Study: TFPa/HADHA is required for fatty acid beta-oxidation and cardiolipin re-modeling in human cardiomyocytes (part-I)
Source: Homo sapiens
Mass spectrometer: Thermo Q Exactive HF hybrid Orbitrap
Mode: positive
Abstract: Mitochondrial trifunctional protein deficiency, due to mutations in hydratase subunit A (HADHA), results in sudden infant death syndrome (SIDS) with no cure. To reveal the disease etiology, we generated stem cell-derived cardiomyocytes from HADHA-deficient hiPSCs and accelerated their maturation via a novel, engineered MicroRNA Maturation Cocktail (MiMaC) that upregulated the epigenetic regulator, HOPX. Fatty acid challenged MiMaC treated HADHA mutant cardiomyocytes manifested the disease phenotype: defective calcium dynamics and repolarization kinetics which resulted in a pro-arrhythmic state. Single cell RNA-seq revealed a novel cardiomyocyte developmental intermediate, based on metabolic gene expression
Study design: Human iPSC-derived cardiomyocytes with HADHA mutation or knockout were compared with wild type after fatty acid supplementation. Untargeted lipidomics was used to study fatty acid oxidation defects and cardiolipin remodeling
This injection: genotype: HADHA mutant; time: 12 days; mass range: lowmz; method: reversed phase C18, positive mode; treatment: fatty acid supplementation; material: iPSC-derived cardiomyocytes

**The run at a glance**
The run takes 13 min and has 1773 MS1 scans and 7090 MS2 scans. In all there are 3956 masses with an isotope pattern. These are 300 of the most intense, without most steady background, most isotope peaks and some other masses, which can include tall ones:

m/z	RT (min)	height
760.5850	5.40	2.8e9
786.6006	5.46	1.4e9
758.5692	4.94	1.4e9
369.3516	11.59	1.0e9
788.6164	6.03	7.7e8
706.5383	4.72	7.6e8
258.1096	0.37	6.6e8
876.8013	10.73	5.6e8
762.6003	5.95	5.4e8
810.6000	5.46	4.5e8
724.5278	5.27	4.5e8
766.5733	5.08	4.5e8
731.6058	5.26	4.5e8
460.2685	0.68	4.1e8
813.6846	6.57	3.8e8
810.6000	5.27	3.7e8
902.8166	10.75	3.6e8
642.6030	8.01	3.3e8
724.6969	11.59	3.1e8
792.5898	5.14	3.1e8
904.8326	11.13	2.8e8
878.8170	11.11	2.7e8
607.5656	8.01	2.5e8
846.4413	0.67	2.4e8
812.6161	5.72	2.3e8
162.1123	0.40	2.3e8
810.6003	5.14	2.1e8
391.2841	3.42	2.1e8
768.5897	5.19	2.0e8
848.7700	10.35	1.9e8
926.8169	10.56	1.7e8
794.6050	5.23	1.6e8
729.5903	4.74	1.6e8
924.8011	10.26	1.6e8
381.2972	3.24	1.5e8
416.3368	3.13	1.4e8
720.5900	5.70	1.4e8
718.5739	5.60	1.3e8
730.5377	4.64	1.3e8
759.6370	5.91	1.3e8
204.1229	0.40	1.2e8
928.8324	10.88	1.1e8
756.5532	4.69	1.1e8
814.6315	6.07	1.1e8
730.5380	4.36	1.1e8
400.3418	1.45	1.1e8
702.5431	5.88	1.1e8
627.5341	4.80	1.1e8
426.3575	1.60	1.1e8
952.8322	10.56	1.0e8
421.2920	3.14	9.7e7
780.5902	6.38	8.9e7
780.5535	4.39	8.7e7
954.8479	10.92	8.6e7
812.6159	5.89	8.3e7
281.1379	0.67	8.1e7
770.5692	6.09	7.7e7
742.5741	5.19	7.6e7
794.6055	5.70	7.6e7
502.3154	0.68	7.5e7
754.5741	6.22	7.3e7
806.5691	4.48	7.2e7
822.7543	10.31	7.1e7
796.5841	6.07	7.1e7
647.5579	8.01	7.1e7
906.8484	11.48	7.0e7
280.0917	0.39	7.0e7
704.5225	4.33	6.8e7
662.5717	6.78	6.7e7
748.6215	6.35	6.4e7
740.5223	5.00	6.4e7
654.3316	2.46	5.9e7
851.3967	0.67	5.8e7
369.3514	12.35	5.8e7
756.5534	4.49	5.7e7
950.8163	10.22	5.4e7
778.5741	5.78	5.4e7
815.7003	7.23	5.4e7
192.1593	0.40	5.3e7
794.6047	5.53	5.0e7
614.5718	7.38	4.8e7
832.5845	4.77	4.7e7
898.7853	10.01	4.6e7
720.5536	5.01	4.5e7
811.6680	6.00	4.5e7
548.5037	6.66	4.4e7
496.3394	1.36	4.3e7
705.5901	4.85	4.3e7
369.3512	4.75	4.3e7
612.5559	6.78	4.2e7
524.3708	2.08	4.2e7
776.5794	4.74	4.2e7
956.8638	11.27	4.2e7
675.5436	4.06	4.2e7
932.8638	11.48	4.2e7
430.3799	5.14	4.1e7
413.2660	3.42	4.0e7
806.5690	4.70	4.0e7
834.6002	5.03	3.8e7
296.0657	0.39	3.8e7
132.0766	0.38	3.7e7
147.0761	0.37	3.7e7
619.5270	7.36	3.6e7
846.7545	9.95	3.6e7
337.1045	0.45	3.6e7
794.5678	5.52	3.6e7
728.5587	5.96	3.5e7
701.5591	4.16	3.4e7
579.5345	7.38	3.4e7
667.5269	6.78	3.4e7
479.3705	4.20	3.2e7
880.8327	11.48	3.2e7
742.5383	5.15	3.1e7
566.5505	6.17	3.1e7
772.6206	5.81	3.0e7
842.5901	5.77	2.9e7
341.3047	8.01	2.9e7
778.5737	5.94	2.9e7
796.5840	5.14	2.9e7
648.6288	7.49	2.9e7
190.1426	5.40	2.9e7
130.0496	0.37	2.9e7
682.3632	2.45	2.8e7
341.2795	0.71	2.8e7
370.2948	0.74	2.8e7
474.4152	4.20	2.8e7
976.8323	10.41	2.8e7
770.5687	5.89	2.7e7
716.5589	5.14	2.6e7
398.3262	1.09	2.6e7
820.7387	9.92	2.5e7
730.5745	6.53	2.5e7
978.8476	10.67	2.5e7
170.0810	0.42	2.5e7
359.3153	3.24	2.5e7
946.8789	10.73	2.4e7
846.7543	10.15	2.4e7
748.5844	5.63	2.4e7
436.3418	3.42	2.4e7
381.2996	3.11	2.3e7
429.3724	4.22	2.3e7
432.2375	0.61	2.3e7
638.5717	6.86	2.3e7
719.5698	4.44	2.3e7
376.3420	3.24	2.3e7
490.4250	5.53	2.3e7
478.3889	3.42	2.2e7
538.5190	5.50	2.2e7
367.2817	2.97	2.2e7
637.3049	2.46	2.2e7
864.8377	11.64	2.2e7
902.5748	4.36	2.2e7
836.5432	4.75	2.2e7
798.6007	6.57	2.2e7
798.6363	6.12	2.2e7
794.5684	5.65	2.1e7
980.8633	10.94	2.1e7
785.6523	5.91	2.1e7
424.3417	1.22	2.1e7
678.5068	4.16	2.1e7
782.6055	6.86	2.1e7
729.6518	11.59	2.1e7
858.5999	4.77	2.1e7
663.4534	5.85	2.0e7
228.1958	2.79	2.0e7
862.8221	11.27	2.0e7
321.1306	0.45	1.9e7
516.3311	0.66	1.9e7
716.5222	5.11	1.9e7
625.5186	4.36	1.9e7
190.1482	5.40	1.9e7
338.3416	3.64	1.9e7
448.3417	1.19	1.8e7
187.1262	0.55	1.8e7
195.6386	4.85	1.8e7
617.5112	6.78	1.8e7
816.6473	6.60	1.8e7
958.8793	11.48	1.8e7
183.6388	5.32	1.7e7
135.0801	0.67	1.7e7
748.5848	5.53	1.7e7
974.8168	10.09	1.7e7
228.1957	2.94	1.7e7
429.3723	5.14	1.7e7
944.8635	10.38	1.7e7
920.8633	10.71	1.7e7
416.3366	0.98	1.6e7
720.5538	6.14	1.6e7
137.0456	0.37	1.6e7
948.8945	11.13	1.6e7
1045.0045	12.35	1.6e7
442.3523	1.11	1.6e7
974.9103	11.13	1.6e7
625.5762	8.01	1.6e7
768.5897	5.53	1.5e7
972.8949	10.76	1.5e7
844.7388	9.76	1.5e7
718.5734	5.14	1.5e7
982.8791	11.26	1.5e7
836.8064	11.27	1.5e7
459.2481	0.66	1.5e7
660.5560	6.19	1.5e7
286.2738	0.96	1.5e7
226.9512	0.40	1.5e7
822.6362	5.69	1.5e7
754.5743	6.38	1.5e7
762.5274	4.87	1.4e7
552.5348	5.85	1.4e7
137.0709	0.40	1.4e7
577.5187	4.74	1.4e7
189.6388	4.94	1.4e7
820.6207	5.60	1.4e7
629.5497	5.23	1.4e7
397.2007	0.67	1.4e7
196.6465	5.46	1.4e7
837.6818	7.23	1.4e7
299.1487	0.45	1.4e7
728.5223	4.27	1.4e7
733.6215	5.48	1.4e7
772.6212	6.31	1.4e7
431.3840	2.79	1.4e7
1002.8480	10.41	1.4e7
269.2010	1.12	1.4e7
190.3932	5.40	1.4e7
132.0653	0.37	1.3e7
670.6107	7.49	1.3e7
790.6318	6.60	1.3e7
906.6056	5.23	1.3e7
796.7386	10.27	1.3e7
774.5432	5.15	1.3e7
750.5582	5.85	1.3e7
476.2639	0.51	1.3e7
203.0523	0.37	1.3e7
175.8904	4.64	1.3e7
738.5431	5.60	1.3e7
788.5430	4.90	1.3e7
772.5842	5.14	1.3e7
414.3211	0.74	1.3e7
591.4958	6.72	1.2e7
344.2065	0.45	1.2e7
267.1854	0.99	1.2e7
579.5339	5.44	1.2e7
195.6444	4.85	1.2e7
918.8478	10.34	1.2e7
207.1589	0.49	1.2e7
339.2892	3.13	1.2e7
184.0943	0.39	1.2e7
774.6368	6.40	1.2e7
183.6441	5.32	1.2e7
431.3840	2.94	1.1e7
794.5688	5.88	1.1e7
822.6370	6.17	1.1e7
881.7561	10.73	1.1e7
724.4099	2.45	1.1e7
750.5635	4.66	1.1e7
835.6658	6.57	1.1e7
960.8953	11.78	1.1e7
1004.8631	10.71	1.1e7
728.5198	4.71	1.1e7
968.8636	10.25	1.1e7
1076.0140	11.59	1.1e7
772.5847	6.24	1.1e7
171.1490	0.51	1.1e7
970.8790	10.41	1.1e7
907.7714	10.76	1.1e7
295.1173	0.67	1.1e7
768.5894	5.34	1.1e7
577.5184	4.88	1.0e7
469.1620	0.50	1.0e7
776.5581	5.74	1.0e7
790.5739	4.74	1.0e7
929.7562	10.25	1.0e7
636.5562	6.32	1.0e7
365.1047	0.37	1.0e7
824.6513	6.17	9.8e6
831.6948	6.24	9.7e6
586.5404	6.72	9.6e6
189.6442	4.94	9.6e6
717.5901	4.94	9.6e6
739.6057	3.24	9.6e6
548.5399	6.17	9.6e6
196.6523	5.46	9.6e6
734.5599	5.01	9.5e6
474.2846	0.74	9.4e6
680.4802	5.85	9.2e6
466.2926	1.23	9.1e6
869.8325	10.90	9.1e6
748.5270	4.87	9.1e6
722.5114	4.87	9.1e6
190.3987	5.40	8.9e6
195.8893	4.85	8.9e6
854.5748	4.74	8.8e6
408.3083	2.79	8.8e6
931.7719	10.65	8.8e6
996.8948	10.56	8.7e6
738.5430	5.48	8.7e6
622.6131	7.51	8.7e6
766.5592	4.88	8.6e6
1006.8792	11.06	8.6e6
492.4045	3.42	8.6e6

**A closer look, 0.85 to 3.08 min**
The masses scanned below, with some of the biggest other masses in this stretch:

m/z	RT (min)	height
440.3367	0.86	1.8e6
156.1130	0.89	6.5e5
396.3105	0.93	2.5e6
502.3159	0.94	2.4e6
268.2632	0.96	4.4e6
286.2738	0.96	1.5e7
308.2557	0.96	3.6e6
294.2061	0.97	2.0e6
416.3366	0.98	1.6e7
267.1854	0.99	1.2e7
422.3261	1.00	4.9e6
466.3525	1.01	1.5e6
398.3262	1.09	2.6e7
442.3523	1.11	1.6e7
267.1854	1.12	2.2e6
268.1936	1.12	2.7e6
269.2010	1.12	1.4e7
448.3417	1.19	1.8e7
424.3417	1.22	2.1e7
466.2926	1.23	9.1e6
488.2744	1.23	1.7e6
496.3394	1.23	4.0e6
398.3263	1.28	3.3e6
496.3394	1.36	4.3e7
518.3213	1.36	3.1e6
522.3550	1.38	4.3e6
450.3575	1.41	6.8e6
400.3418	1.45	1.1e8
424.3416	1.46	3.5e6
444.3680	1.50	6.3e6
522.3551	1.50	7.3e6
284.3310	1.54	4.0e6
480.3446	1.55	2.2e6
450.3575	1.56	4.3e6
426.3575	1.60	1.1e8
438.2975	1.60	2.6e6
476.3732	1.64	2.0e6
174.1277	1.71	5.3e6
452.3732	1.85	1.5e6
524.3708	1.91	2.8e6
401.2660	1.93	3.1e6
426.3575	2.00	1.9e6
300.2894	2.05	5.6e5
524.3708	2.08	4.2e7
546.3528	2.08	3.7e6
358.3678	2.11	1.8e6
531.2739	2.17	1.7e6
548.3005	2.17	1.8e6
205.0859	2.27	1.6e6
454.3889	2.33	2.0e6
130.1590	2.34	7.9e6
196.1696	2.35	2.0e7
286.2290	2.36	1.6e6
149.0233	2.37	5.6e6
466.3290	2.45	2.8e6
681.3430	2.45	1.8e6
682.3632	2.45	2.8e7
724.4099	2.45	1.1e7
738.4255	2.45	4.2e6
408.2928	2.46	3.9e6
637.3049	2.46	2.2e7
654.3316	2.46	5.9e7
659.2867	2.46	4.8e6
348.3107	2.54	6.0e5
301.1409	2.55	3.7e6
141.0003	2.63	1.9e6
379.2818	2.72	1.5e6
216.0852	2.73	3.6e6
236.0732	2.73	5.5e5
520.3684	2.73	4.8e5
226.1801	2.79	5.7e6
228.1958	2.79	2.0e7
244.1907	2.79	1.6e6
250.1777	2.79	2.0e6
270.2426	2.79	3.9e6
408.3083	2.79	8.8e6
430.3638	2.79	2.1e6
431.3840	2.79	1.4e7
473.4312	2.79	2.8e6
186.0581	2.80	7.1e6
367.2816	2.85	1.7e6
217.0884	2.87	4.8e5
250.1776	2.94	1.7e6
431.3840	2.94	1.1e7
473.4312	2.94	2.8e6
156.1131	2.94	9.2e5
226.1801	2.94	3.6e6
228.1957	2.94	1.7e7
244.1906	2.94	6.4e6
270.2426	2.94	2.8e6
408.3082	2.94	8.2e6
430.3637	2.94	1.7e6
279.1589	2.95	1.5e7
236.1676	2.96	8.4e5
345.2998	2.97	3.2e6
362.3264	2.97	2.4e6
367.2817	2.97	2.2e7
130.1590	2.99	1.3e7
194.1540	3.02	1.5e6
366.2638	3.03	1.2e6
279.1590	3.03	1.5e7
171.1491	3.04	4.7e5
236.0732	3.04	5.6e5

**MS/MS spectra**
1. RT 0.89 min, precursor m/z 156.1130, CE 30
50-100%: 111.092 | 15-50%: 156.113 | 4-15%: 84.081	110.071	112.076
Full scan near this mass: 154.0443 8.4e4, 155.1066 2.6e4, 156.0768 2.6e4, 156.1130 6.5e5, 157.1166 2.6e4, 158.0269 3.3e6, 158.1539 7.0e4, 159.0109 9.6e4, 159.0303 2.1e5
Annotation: Ion C7H14N3O+, likely [M+H]+ of C7H13N3O; structure open. Class: Carboxylic acids and derivatives.
Peak assignments: 156.113 C7H14N3O+ (precursor) | 112.076 C6H10NO+ (loss of CH4N2) | 111.092 C6H11N2+ (loss of CH3NO) | 110.071 C5H8N3+ (loss of C2H6O) | 84.081 C5H10N+ (loss of C2H4N2O)

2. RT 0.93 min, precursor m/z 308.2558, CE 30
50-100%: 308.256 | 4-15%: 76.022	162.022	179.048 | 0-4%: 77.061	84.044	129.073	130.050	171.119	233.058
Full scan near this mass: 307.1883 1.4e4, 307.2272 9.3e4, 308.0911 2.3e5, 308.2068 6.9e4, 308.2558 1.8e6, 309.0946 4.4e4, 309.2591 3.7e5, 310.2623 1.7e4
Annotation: Composition C17H35NNaO2+; not identified further. This ion alone may not settle the call.

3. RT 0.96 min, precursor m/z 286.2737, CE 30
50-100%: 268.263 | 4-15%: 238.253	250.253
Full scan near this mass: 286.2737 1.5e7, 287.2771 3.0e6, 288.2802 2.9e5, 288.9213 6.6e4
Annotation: Ion C17H36NO2+, likely [M+H]+ of C17H35NO2; structure open. Class: Organooxygen compounds.
Peak assignments: 268.263 C17H34NO+ (loss of H2O) | 250.253 C17H32N+ (loss of 2 H2O) | 238.253 C16H32N+ (loss of CH4O2)

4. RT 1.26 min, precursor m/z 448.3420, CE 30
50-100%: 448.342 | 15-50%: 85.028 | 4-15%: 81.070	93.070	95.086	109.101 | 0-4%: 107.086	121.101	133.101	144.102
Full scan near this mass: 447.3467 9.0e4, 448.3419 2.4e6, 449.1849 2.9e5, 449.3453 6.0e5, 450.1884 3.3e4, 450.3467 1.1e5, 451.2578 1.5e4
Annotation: CAR 20:4, C27H45NO4, [M+H]+; acylcarnitine by its class-specific fragments.
Peak assignments: 448.342 C27H46NO4+ (precursor) | 144.102 C7H14NO2+ | 133.101 C10H13+ | 121.101 C9H13+ | 109.101 C8H13+ | 107.086 C8H11+ | 95.086 C7H11+ | 93.070 C7H9+ | 85.028 C4H5O2+ | 81.070 C6H9+

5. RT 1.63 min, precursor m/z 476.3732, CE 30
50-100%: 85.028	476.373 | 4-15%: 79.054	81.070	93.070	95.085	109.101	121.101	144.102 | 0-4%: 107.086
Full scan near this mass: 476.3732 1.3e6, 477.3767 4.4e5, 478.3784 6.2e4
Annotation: acylcarnitine; CAR 22:4; C29H49NO4; [M+H]+.
Peak assignments: 476.373 C29H50NO4+ (precursor) | 144.102 C7H14NO2+ | 121.101 C9H13+ | 109.101 C8H13+ | 107.086 C8H11+ | 95.085 C7H11+ | 93.070 C7H9+ | 85.028 C4H5O2+ | 81.070 C6H9+ | 79.054 C6H7+

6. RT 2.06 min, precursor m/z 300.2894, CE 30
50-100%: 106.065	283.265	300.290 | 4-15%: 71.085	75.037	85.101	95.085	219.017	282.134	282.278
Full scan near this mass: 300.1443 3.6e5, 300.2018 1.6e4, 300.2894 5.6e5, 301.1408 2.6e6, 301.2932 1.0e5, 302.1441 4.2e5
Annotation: Composition C18H38NO2+; not identified further.

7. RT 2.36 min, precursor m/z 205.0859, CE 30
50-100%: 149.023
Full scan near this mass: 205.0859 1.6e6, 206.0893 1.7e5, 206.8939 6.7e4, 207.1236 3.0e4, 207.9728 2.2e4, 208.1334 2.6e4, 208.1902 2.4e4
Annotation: Composition C12H13O3+; not identified further.
Peak assignments: 149.023 C8H5O3+ (loss of C4H8)

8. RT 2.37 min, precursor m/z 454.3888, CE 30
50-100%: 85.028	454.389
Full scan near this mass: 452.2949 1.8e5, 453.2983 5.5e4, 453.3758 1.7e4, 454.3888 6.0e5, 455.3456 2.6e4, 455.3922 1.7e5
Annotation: Composition C27H52NO4+; not identified further. Class: Fatty Acyls.
Peak assignments: 454.389 C27H52NO4+ (precursor) | 85.028 C4H5O2+

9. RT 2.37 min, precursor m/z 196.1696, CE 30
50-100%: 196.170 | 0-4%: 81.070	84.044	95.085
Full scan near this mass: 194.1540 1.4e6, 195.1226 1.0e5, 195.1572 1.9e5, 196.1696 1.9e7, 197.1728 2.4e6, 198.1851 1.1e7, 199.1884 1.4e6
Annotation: Composition C12H22NO+; not identified further.
Peak assignments: 196.170 C12H22NO+ (precursor) | 95.085 C7H11+ | 84.044 C4H6NO+ | 81.070 C6H9+

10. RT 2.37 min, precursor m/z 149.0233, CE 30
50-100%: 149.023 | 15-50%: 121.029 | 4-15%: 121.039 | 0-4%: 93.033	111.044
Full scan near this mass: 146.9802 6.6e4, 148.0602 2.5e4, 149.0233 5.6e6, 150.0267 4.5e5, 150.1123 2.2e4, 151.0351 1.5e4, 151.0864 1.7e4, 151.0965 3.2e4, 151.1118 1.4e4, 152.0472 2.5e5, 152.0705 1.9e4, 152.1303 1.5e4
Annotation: Composition C8H5O3+; not identified further.
Peak assignments: 149.023 C8H5O3+ (precursor) | 121.029 C7H5O2+ (loss of CO) | 93.033 C6H5O+ (loss of C2O2)

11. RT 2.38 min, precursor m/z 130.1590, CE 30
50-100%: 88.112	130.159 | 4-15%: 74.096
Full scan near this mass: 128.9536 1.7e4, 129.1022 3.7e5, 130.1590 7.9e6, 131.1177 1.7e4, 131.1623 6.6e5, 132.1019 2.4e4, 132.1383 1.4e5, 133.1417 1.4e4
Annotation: Composition C8H20N+; not identified further. Class: Organonitrogen compounds.
Peak assignments: 130.159 C8H20N+ (precursor) | 88.112 C5H14N+ (loss of C3H6) | 74.096 C4H12N+ (loss of C4H8)

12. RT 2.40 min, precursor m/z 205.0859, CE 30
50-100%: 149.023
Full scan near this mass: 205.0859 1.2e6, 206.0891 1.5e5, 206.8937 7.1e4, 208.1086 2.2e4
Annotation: Composition C12H13O3+; not identified further.
Peak assignments: 149.023 C8H5O3+ (loss of C4H8)

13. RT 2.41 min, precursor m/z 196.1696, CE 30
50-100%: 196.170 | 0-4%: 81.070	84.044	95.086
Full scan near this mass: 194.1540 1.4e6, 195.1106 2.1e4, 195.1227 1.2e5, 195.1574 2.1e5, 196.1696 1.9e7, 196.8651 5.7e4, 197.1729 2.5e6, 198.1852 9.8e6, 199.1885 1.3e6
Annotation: Composition C12H22NO+; not identified further.
Peak assignments: 196.170 C12H22NO+ (precursor) | 95.086 C7H11+ | 84.044 C4H6NO+ | 81.070 C6H9+

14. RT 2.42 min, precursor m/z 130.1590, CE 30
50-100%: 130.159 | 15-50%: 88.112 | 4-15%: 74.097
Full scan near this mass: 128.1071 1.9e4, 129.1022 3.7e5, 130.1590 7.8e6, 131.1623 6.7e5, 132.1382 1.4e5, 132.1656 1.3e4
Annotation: Composition C8H20N+; not identified further. Class: Organonitrogen compounds.
Peak assignments: 130.159 C8H20N+ (precursor) | 88.112 C5H14N+ (loss of C3H6) | 74.097 C4H12N+ (loss of C4H8)

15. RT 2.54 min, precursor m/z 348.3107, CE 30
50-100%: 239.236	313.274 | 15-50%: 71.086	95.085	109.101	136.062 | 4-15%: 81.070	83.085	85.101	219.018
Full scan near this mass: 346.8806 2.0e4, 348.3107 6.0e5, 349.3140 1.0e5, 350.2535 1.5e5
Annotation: Likely the lipid MG 16:0 (C19H38O4, [M+NH4]+).
Peak assignments: 313.274 C19H37O3+ (loss of H2O + NH3) | 239.236 C16H31O+ | 109.101 C8H13+ | 95.085 C7H11+ | 85.101 C6H13+ | 83.085 C6H11+ | 81.070 C6H9+ | 71.086 C5H11+

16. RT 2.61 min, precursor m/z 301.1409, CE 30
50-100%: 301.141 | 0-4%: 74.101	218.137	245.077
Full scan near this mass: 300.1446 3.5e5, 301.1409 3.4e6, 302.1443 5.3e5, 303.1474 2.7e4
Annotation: Composition C16H22NaO4+; not identified further. This ion alone may not settle the call.

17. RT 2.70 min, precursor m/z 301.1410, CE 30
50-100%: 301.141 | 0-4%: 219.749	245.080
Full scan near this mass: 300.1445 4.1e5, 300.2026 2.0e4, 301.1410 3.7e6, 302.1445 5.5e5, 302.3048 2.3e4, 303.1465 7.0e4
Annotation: Ion formula probably C16H22NaO4+. A better scan would help confirm this.

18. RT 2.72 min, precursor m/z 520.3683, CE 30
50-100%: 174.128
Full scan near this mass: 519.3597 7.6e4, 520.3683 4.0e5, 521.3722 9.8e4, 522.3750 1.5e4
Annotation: Ion formula probably C36H46N3+. A better scan would help confirm this.
Peak assignments: 174.128 C12H16N+

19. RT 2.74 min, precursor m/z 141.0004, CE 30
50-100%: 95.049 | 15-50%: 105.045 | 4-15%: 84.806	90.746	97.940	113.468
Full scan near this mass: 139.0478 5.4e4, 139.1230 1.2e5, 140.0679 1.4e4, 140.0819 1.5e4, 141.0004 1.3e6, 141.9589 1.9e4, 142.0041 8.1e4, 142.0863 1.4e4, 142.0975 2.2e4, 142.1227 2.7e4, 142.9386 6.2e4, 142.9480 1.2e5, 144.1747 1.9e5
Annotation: Composition C6H5O2S+; not identified further. A better scan would help confirm this. Much of the strong signal is not assigned to this ion.

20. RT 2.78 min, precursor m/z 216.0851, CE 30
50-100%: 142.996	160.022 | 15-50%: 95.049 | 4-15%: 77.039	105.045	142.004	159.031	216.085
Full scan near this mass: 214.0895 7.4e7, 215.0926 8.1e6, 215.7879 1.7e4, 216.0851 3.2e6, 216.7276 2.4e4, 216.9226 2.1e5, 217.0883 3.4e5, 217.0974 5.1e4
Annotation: Mass differences fit C4H8 to 160.022. Low-mass fragments fit 105.045 C6H5N2+, 95.049 C6H7O+, 77.039 C6H5+. No confident formula. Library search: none.

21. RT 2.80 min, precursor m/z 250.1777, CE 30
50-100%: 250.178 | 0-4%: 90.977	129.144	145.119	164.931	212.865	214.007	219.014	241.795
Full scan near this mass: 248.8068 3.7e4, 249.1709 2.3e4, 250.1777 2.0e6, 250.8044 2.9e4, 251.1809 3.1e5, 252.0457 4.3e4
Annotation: Composition C13H25NNaO2+; not identified further. This ion alone may not settle the call.

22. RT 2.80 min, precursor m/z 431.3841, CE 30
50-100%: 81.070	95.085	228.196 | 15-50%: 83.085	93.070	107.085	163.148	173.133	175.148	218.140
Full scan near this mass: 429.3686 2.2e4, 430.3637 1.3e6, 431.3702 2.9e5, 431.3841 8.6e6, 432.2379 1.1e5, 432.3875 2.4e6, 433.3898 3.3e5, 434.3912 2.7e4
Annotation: Tentative formulas, best first: C24H51N2O4+ 0.76. If C24H51N2O4+: fragments: 228.196 C13H26NO2+, 175.148 C13H19+, 173.133 C13H17+, 163.148 C12H19+, 107.085 C8H11+, 95.085 C7H11+, 93.070 C7H9+, 83.085 C6H11+, 81.070 C6H9+. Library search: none.

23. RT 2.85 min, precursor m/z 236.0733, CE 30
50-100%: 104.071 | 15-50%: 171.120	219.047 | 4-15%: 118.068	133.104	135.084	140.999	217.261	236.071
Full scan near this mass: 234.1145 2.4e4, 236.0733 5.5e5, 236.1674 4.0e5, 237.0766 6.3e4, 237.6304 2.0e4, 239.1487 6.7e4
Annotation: Mass differences fit NH3 to 219.047. Low-mass fragments fit 104.071 C4H10NO2+. No confident formula. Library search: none.

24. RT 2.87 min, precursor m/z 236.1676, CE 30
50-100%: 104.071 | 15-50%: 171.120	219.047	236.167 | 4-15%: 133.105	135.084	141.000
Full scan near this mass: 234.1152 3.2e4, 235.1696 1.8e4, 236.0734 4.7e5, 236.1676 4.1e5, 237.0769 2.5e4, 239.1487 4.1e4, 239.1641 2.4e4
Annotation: Low-mass fragments fit 104.071 C4H10NO2+. Tentative formulas, best first: C11H26NO2S+ 0.42. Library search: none. The spectrum may be mixed.

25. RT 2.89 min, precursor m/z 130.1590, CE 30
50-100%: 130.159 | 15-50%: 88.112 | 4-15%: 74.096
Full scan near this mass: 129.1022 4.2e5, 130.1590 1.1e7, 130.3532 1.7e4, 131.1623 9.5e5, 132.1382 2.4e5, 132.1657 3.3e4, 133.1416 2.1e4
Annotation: Composition C8H20N+; not identified further. Class: Organonitrogen compounds.
Peak assignments: 130.159 C8H20N+ (precursor) | 88.112 C5H14N+ (loss of C3H6) | 74.096 C4H12N+ (loss of C4H8)

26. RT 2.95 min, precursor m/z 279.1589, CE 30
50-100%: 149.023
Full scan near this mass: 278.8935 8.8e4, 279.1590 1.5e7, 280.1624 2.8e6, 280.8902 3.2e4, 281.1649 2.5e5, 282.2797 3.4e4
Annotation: [M+H]+ of C16H22O4; a weak lead is Dibutyl phthalate, CCCCOC(=O)c1ccccc1C(=O)OCCCC or something close to it. Class: Benzene and substituted derivatives.
Peak assignments: 149.023 C8H5O3+
Structure candidates for C16H22O4 [M+H]+, most likely first: 0.44 Dibutyl phthalate, CCCCOC(=O)c1ccccc1C(=O)OCCCC | 0.06 Diisobutyl phthalate, CC(C)COC(=O)c1ccccc1C(=O)OCC(C)C | 0.05 Octyl hydrogen phthalate, CCCCCCCCOC(=O)c1ccccc1C(=O)O | 0.45 not listed

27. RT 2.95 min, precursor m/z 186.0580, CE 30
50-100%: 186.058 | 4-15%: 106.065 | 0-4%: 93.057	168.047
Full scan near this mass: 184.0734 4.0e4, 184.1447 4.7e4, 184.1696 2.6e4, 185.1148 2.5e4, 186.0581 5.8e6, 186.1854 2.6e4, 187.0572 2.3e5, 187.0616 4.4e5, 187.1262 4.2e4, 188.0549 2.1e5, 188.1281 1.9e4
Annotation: Ion formula probably C8H12NO2S+. The call may need more than this one scan.
Peak assignments: 186.058 C8H12NO2S+ (precursor) | 168.047 C8H10NOS+ (loss of H2O) | 106.065 C7H8N+ (loss of CH4O2S) | 93.057 C6H7N+•

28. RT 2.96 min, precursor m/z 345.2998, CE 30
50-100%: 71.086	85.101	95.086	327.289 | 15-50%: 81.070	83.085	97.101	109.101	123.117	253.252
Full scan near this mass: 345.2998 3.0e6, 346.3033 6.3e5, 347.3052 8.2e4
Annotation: Likely the lipid MG 17:0 (C20H40O4, [M+H]+).
Peak assignments: 327.289 C20H39O3+ (loss of H2O) | 253.252 C17H33O+ (loss of C3H8O3) | 123.117 C9H15+ | 109.101 C8H13+ | 97.101 C7H13+ | 95.086 C7H11+ | 85.101 C6H13+ | 83.085 C6H11+ | 81.070 C6H9+ | 71.086 C5H11+

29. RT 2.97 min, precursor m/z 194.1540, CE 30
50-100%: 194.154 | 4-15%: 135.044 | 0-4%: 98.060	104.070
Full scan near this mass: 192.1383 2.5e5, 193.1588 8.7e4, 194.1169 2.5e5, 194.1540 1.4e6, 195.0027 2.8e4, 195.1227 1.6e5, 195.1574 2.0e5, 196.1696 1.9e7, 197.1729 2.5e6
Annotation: Composition C12H20NO+; not identified further. May be an in-source fragment.

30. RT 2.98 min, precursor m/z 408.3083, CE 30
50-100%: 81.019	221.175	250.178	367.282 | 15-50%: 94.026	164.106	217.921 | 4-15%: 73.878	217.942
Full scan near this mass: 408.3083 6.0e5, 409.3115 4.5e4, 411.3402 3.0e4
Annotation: Tentative formulas, best first: C22H43NNaO4+ 0.12. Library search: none.

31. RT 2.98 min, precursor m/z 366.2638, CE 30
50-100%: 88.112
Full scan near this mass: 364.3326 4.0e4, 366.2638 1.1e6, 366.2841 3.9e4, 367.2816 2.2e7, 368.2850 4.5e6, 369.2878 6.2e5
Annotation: Ion formula probably C21H36NO4+.
Peak assignments: 88.112 C5H14N+

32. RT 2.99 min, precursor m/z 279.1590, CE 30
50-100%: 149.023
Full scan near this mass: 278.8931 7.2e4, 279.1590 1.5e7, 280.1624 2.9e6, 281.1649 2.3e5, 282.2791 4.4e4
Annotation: [M+H]+ of C16H22O4; a weak lead is Dibutyl phthalate, CCCCOC(=O)c1ccccc1C(=O)OCCCC or something close to it. Class: Benzene and substituted derivatives.
Peak assignments: 149.023 C8H5O3+
Structure candidates for C16H22O4 [M+H]+, most likely first: 0.44 Dibutyl phthalate, CCCCOC(=O)c1ccccc1C(=O)OCCCC | 0.07 Diisobutyl phthalate, CC(C)COC(=O)c1ccccc1C(=O)OCC(C)C | 0.06 Octyl hydrogen phthalate, CCCCCCCCOC(=O)c1ccccc1C(=O)O | 0.03 Butyl isobutyl phthalate, CCCCOC(=O)c1ccccc1C(=O)OCC(C)C | 0.40 not listed

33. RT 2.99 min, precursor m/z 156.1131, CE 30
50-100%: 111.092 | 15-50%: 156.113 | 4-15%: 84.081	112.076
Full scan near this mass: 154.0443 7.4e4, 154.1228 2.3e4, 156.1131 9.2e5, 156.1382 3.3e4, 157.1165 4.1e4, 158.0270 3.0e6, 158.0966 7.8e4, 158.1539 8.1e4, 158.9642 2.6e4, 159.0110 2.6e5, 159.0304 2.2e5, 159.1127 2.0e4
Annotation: Ion C7H14N3O+, likely [M+H]+ of C7H13N3O; structure open. Class: Carboxylic acids and derivatives.
Peak assignments: 156.113 C7H14N3O+ (precursor) | 112.076 C6H10NO+ (loss of CH4N2) | 111.092 C6H11N2+ (loss of CH3NO) | 84.081 C5H10N+ (loss of C2H4N2O)

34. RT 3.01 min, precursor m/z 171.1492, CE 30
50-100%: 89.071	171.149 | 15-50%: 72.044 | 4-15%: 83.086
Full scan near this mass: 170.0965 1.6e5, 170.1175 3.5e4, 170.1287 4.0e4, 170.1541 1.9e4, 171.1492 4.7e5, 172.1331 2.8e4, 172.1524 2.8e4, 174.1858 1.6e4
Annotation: Ion C9H19N2O+, likely [M+H]+ of C9H18N2O; structure open.
Peak assignments: 171.149 C9H19N2O+ (precursor) | 89.071 C3H9N2O+ (loss of C6H10) | 83.086 C6H11+ (loss of C3H8N2O) | 72.044 C3H6NO+ (loss of C6H13N)
Structure candidates for C9H18N2O [M+H]+, most likely first: 0.23 3-Cyclohexyl-1,1-dimethylurea, CN(C)C(=O)NC1CCCCC1 | 0.77 not listed

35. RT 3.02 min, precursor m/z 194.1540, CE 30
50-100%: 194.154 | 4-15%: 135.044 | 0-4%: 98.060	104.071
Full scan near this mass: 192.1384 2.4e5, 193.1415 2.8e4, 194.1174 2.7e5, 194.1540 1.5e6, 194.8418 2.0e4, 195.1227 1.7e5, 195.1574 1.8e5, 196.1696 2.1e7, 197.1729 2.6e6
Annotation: Composition C12H20NO+; not identified further. May be an in-source fragment.

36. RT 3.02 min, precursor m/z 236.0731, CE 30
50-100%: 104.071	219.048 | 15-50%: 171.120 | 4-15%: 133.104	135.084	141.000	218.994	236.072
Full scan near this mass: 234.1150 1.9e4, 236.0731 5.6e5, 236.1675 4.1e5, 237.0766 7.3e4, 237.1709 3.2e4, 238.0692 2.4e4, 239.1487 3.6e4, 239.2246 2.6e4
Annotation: Mass differences fit NH3 to 219.048. Low-mass fragments fit 104.071 C4H10NO2+. No confident formula. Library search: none.

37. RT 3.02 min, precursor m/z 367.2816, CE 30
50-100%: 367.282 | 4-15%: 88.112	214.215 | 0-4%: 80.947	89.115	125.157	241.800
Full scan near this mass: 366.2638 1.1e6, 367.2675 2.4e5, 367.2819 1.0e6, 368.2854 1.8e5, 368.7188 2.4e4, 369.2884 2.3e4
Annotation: Appears at about the same time as scan 28, and together they fit one molecule, C20H40O4, as [M+H]+ there and [M+Na]+ here. The ion is then C20H40NaO4+.

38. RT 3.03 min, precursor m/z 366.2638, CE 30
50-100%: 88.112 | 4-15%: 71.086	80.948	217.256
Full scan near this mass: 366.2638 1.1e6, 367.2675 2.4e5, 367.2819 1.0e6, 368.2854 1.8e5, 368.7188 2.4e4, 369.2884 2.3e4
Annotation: Ion formula probably C21H36NO4+.
Peak assignments: 88.112 C5H14N+ | 71.086 C5H11+

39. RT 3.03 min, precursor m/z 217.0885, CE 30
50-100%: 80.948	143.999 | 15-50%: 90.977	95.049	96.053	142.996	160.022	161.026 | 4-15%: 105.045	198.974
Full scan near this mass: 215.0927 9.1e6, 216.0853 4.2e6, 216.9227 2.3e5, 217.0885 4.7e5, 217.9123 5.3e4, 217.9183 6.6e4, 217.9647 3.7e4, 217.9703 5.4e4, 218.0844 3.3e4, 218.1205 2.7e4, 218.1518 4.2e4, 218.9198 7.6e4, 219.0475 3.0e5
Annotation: Mass differences fit C4H8 to 161.026. Low-mass fragments fit 95.049 C6H7O+. No confident formula. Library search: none.

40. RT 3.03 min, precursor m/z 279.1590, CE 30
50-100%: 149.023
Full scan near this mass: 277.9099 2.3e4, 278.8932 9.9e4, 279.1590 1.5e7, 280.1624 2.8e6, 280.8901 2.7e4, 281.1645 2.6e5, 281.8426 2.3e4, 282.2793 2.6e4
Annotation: [M+H]+ of C16H22O4; a weak lead is Dibutyl phthalate, CCCCOC(=O)c1ccccc1C(=O)OCCCC or something close to it. Class: Benzene and substituted derivatives.
Peak assignments: 149.023 C8H5O3+
Structure candidates for C16H22O4 [M+H]+, most likely first: 0.44 Dibutyl phthalate, CCCCOC(=O)c1ccccc1C(=O)OCCCC | 0.06 Diisobutyl phthalate, CC(C)COC(=O)c1ccccc1C(=O)OCC(C)C | 0.05 Octyl hydrogen phthalate, CCCCCCCCOC(=O)c1ccccc1C(=O)O | 0.45 not listed

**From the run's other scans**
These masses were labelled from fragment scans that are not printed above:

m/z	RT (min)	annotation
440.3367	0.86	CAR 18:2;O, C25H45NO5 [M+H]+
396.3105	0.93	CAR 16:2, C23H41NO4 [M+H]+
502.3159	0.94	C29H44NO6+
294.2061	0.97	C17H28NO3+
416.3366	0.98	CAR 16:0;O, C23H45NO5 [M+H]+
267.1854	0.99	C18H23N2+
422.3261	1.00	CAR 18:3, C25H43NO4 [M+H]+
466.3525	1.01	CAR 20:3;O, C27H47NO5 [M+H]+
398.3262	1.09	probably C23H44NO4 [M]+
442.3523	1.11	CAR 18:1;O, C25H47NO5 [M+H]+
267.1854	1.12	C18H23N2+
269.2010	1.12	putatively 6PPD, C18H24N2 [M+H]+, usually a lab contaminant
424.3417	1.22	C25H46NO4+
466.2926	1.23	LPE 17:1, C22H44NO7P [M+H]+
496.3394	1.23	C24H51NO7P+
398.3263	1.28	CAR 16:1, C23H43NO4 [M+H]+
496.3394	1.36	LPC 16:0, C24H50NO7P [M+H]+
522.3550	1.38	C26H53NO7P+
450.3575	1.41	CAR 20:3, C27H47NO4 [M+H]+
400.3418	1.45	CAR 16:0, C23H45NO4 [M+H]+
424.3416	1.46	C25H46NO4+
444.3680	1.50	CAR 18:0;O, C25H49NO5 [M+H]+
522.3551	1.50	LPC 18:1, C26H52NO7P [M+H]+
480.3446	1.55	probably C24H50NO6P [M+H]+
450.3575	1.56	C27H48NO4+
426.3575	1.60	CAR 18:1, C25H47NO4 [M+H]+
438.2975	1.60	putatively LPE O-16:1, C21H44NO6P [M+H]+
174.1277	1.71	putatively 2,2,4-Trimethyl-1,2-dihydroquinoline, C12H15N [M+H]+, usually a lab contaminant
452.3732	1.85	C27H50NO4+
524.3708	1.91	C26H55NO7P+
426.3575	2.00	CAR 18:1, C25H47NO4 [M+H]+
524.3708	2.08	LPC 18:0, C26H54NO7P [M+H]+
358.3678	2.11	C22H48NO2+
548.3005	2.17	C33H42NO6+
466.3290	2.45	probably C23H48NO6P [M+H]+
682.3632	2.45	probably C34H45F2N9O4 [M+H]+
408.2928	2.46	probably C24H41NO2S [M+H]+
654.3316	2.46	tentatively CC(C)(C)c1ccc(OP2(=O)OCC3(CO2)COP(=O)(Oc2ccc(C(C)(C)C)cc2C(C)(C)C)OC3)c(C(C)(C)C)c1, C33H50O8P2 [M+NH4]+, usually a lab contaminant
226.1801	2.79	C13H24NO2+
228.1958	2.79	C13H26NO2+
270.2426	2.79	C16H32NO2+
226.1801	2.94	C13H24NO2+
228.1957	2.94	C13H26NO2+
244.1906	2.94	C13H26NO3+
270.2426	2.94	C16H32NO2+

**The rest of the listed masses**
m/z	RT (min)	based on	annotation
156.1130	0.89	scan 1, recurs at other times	probably C7H13N3O [M+H]+ (perhaps background, or a peak's tail)
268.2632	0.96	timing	probably [M+H-H2O]+ of the molecule that gives 286.2738 (C17H35NO2)
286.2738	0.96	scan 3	probably C17H35NO2 [M+H]+
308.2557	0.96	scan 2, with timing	probably [M+Na]+ of the molecule that gives 286.2738 (C17H35NO2)
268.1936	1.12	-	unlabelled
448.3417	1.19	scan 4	CAR 20:4, C27H45NO4 [M+H]+
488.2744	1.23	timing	probably [M+Na]+ of the molecule that gives 466.2926 (LPE 17:1)
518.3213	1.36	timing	probably [M+Na]+ of the molecule that gives 496.3394 (LPC 16:0)
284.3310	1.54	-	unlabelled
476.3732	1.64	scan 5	CAR 22:4, C29H49NO4 [M+H]+
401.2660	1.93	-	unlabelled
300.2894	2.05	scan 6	probably C18H38NO2+
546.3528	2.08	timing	probably [M+Na]+ of the molecule that gives 524.3708 (LPC 18:0)
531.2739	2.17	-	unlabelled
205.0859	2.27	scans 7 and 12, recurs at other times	C12H13O3+ (perhaps background, or a peak's tail)
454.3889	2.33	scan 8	C27H52NO4+
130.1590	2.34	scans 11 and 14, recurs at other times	C8H20N+ (perhaps background, or a peak's tail)
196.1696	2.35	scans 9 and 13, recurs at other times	C12H22NO+ (perhaps background, or a peak's tail)
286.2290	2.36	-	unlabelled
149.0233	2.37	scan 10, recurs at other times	C8H5O3+ (perhaps background, or a peak's tail)
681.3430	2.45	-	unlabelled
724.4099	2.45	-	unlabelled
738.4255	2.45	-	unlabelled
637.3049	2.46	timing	probably [M+H]+ of the molecule that gives 654.3316 (C33H50O8P2), usually a lab contaminant
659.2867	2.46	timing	probably [M+Na]+ of the molecule that gives 654.3316 (C33H50O8P2), usually a lab contaminant
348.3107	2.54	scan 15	likely MG 16:0, C19H38O4 [M+NH4]+
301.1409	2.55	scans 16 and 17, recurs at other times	probably C16H22NaO4+ (perhaps background, or a peak's tail)
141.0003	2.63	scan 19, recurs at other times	probably C6H5O2S+ (the spectrum may be mixed) (perhaps background, or a peak's tail)
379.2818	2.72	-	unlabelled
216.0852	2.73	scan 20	unlabelled
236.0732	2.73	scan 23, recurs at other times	unlabelled (perhaps background, or a peak's tail)
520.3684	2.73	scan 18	tentatively C36H46N3+
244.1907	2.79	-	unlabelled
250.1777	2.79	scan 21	probably C13H25NNaO2+
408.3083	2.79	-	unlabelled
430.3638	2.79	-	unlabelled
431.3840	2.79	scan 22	unlabelled
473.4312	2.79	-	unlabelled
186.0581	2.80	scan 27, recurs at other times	tentatively C8H12NO2S+ (perhaps background, or a peak's tail)
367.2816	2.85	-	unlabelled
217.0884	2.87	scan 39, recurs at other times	unlabelled (perhaps background, or a peak's tail)
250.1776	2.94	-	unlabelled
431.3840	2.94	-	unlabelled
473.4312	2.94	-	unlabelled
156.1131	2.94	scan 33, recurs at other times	probably C7H13N3O [M+H]+ (perhaps background, or a peak's tail)
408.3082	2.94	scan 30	unlabelled
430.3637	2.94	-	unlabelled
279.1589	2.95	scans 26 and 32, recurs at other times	tentatively Dibutyl phthalate or an isomer, C16H22O4 [M+H]+, usually a lab contaminant (perhaps background, or a peak's tail)
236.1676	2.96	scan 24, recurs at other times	unlabelled (perhaps background, or a peak's tail)
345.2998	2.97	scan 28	likely MG 17:0, C20H40O4 [M+H]+
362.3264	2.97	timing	probably [M+NH4]+ of the molecule that gives 345.2998 (likely MG 17:0)
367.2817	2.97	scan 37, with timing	probably [M+Na]+ of the molecule that gives 345.2998 (likely MG 17:0)
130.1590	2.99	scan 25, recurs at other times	C8H20N+ (perhaps background, or a peak's tail)
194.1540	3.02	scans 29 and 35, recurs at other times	probably C12H20NO+ (perhaps background, or a peak's tail)
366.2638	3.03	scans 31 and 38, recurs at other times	tentatively C21H36NO4+ (perhaps background, or a peak's tail)
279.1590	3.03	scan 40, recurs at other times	tentatively Dibutyl phthalate or an isomer, C16H22O4 [M+H]+, usually a lab contaminant (perhaps background, or a peak's tail)
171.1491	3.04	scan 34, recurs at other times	probably C9H18N2O [M+H]+ (perhaps background, or a peak's tail)
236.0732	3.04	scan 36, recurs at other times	unlabelled (perhaps background, or a peak's tail)

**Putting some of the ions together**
- At 0.96 min, 3 masses probably come from one molecule, C17H35NO2: 286.2738 [M+H]+, 308.2557 [M+Na]+ and 268.2632 [M+H-H2O]+.
- At 1.23 min, 2 masses probably come from one molecule, LPE 17:1 (C22H44NO7P): 466.2926 [M+H]+ and 488.2744 [M+Na]+.
- At 1.36 min, 2 masses probably come from one molecule, LPC 16:0 (C24H50NO7P): 496.3394 [M+H]+ and 518.3213 [M+Na]+.
- At 2.08 min, 2 masses probably come from one molecule, LPC 18:0 (C26H54NO7P): 524.3708 [M+H]+ and 546.3528 [M+Na]+.
- At 2.46 min, 3 masses probably come from one molecule, tentatively CC(C)(C)c1ccc(OP2(=O)OCC3(CO2)COP(=O)(Oc2ccc(C(C)(C)C)cc2C(C)(C)C)OC3)c(C(C)(C)C)c1 (C33H50O8P2), usually a lab contaminant: 654.3316 [M+NH4]+, 637.3049 [M+H]+ and 659.2867 [M+Na]+.
- At 2.97 min, 3 masses probably come from one molecule, likely MG 17:0 (C20H40O4): 345.2998 [M+H]+, 367.2817 [M+Na]+ and 362.3264 [M+NH4]+.